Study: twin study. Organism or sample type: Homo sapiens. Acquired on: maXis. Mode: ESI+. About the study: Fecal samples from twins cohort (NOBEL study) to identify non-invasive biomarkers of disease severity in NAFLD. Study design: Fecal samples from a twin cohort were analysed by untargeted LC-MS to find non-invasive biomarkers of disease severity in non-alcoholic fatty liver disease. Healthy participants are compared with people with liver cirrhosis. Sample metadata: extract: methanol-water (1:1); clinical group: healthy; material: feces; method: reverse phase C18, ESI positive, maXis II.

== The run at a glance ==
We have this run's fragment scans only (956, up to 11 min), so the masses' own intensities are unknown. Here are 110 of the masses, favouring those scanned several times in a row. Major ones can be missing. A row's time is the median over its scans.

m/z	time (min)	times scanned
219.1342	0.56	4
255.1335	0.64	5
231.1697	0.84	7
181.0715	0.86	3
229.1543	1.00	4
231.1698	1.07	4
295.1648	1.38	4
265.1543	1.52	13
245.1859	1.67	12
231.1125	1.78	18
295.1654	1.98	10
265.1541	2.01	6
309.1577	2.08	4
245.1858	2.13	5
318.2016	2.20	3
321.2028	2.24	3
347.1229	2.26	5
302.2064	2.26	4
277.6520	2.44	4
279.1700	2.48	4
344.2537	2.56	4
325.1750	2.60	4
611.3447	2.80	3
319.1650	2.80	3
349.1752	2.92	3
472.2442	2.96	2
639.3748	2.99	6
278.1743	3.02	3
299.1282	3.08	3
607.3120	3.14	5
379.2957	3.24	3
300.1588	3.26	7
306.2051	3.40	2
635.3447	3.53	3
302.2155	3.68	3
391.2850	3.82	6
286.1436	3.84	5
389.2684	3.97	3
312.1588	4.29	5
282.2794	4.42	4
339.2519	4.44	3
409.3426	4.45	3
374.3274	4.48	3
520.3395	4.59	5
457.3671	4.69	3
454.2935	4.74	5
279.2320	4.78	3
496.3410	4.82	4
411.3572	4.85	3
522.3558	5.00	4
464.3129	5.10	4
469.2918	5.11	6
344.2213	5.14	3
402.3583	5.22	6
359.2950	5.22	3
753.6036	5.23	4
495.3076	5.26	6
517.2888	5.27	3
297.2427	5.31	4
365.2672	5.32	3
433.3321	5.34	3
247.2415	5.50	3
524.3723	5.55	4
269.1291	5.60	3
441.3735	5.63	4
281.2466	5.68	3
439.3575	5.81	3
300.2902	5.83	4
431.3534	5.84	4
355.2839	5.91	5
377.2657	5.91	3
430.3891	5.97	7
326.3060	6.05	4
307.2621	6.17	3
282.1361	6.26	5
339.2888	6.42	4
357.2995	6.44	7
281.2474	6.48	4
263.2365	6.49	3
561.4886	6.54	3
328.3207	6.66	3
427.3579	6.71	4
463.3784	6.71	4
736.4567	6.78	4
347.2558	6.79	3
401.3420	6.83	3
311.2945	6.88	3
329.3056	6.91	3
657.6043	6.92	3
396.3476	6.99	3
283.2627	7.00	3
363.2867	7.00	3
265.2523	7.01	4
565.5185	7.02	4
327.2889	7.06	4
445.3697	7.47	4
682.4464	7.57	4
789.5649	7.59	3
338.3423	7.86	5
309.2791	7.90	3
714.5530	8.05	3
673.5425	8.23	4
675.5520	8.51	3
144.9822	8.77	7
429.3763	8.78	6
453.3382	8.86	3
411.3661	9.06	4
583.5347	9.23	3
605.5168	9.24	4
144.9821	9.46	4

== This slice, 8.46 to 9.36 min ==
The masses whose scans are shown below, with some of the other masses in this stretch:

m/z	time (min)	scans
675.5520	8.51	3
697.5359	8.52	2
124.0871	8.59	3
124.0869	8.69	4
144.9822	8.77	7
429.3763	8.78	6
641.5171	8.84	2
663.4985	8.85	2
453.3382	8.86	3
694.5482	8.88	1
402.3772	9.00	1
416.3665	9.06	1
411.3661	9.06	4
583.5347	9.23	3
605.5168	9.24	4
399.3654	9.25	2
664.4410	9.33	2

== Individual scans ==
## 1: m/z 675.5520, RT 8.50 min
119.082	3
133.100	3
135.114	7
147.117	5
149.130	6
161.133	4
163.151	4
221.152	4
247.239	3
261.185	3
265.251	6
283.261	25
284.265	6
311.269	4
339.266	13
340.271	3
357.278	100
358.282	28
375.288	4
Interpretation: Likely formula C42H74O6 ([M+H]+, ion C42H75O6+). Class: Steroids and steroid derivatives.
Possible structures for C42H74O6 [M+H]+ (probability):
CCCCCCC(O)CCCCCCCCCCC(=O)OC1CCC2(C)C(CCC3C2CC(O)C2(C)C(C(C)CCC(=O)O)CCC32)C1 (in silico): 0.08
CCCCCCC(O)CCCCCCCCCCC(=O)OC1CCC2(C)C(C1)CC(O)C1C2CCC2(C)C(C(C)CCC(=O)O)CCC12 (in silico): 0.06
none of these: 0.86
Peak assignments:
147.117: C11H15+
265.251: C18H33O+
283.261: C18H35O2+
339.266: C24H35O+
357.278: C24H37O2+

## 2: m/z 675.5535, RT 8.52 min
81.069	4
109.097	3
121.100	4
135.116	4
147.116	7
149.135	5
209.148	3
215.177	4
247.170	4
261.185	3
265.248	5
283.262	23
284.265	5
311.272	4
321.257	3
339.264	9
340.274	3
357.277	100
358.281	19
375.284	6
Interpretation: Likely formula C42H74O6 ([M+H]+, ion C42H75O6+). Class: Steroids and steroid derivatives.
Possible structures for C42H74O6 [M+H]+ (probability):
CCCCCCC(O)CCCCCCCCCCC(=O)OC1CCC2(C)C(CCC3C2CC(O)C2(C)C(C(C)CCC(=O)O)CCC32)C1 (in silico): 0.08
CCCCCCC(O)CCCCCCCCCCC(=O)OC1CCC2(C)C(C1)CC(O)C1C2CCC2(C)C(C(C)CCC(=O)O)CCC12 (in silico): 0.06
none of these: 0.86
Peak assignments:
147.116: C11H15+
283.262: C18H35O2+
357.277: C24H37O2+

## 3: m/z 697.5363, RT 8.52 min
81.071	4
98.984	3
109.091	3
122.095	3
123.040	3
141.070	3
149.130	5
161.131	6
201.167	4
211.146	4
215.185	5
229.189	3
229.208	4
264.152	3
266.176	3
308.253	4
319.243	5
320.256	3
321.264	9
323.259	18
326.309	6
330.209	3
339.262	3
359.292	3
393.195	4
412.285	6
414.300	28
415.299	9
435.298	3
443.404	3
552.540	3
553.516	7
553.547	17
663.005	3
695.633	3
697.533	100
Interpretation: Comes out with scan 1, and the two masses fit one molecule, C42H74O6, as [M+H]+ there and [M+Na]+ here. From this scan alone: Low-mass fragments fit 161.131 C12H17+, 122.095 C8H12N+. No formula scored well. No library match.

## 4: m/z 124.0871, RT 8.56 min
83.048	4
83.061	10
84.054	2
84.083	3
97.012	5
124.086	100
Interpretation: The ion is C6H10N3+.

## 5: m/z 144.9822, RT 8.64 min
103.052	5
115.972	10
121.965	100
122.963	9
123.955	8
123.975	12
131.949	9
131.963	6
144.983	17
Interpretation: Reads as inorganic or metal-containing ion.

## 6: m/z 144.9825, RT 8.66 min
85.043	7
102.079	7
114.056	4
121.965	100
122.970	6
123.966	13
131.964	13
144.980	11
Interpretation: Reads as inorganic or metal-containing ion.

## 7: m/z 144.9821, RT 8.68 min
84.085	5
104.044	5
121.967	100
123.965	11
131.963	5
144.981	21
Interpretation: Tentative composition C2H7ClO3P+. A better scan would help confirm this. Much of the strong signal is not assigned to this ion.

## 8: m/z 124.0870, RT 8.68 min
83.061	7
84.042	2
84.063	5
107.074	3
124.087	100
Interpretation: Tentative composition C6H10N3+.

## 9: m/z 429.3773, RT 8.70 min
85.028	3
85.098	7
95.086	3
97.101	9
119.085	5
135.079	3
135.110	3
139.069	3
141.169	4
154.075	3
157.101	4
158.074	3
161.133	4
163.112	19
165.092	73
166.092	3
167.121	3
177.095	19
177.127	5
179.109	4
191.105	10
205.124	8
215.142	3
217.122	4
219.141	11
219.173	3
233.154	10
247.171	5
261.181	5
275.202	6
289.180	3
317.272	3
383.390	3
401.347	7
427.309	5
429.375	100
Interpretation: Low-mass fragments fit 163.112 C11H15O+, 157.101 C12H13+, 119.085 C9H11+, 97.101 C7H13+. No formula scored well. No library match.

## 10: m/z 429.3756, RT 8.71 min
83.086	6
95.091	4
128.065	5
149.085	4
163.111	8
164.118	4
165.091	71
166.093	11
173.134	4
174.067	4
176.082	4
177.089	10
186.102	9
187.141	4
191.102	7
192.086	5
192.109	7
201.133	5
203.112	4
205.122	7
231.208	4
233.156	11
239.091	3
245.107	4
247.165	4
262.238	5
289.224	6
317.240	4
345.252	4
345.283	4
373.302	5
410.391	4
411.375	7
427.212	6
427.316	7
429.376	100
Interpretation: Low-mass fragments fit 165.091 C10H13O2+, 163.111 C11H15O+, 83.086 C6H11+. No formula scored well. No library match.

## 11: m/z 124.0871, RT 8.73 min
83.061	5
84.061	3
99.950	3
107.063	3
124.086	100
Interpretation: The ion is C6H10N3+.

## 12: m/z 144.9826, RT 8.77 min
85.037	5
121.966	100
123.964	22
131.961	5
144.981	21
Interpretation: Tentative composition C5H2N2NaS+. Much of the strong signal is not assigned to this ion.

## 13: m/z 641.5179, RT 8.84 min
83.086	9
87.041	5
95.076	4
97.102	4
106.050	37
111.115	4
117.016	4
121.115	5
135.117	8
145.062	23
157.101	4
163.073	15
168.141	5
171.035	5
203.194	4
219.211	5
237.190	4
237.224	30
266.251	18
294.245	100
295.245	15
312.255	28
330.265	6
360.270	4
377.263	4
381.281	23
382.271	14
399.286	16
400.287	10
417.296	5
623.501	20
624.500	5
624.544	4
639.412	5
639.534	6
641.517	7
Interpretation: Low-mass fragments fit 135.117 C10H15+, 106.050 C3H8NO3+, 83.086 C6H11+. No formula scored well. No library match.

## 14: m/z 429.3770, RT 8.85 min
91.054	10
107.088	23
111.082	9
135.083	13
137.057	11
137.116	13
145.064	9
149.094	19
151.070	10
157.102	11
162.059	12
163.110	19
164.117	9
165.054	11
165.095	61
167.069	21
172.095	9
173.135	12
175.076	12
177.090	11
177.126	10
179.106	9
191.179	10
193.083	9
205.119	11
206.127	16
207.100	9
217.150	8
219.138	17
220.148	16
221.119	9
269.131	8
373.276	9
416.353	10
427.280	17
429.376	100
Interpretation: Low-mass fragments fit 91.054 C7H7+. No formula scored well. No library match.

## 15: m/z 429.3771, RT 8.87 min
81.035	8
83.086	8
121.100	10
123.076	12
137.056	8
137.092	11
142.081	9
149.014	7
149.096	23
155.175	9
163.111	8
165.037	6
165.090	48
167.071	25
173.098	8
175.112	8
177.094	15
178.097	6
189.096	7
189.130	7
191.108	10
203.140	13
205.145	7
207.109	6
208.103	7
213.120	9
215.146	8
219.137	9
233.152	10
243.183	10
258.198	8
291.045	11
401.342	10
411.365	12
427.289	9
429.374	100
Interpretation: Neutral losses: H2O to 411.365. Low-mass fragments fit 149.096 C10H13O+. No formula scored well. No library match.

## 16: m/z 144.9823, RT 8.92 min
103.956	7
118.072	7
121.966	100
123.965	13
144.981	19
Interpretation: Reads as inorganic or metal-containing ion.

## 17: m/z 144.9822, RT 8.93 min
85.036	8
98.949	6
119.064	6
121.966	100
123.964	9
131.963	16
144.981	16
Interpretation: Reads as inorganic or metal-containing ion.

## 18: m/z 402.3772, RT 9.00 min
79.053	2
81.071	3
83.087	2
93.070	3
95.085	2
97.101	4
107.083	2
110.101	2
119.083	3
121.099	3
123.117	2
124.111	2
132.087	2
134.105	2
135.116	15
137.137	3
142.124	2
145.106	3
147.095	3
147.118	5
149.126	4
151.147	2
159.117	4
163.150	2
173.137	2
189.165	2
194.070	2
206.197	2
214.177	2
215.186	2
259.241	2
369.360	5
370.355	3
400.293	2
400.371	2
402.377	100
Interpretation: Low-mass fragments fit 159.117 C12H15+, 151.147 C11H19+, 135.116 C10H15+, 124.111 C8H14N+, 123.117 C9H15+, 97.101 C7H13+, 95.085 C7H11+, 93.070 C7H9+, 79.053 C6H7+. No formula scored well. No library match.

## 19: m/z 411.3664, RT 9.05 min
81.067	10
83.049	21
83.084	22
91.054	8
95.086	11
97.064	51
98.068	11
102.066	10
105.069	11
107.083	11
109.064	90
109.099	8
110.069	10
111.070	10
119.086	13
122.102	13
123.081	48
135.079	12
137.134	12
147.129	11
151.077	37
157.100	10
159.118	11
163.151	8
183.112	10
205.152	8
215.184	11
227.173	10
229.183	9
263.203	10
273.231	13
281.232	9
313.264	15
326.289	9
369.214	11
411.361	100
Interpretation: Low-mass fragments fit 157.100 C12H13+, 105.069 C8H9+, 95.086 C7H11+, 91.054 C7H7+, 83.084 C6H11+. No formula scored well. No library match.

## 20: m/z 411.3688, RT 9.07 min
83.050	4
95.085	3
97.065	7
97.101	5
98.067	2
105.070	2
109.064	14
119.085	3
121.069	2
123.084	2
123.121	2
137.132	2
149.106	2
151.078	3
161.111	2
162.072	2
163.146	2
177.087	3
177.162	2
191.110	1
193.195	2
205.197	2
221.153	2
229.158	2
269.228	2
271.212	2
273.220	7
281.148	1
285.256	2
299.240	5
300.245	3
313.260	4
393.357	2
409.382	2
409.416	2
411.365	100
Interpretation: Neutral losses: H2O to 393.357. Low-mass fragments fit 149.106 C9H13N2+, 137.132 C10H17+, 119.085 C9H11+, 105.070 C8H9+, 97.101 C7H13+, 97.065 C6H9O+, 95.085 C7H11+. Candidate ion formulas, none certain: C23H47N4O2+, score 0.15. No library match.

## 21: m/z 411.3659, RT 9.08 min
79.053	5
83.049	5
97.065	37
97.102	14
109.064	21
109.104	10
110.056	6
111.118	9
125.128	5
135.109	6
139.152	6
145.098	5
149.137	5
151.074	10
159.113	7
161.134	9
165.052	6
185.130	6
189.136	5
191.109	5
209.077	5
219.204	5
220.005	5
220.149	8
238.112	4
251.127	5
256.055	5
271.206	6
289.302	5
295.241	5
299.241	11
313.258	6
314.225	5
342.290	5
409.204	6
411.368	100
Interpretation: Low-mass fragments fit 97.102 C7H13+, 97.065 C6H9O+, 83.049 C5H7O+. No formula scored well. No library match.

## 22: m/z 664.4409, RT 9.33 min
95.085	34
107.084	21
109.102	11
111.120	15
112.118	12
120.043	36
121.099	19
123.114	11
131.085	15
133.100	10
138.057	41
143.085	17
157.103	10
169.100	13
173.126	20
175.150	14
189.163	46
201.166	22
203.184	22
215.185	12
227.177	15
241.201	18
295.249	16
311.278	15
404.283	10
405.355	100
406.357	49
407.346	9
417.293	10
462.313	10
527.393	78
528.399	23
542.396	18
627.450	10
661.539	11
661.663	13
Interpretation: Tentative composition C37H62NO9+.
Peak assignments:
95.085: C7H11+
131.085: C10H11+
133.100: C10H13+
143.085: C11H11+
169.100: C13H13+
189.163: C14H21+
227.177: C17H23+
405.355: C23H49O5+
527.393: C30H55O7+
542.396: C34H54O5+•

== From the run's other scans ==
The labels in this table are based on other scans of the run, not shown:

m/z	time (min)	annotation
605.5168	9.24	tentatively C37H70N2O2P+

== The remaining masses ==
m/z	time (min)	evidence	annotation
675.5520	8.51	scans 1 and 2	probably C42H74O6 [M+H]+
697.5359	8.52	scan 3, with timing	probably [M+Na]+ of the molecule that gives 675.5520 (C42H74O6)
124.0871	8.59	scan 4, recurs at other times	probably C6H10N3+ (perhaps background, or a peak's tail)
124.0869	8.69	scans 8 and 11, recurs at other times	tentatively C6H10N3+ (perhaps background, or a peak's tail)
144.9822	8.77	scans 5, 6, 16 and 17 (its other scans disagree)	probably an inorganic or metal-containing ion
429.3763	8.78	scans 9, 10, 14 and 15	not assigned
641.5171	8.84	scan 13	not assigned
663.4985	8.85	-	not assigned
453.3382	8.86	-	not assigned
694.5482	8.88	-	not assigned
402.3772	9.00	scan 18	not assigned
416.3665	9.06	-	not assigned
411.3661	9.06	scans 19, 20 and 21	not assigned
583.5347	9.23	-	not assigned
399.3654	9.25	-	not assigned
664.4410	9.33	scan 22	tentatively C37H62NO9+

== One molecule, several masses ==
- At 8.51 min, 2 masses probably come from one molecule, C42H74O6: 675.5520 [M+H]+ and 697.5359 [M+Na]+.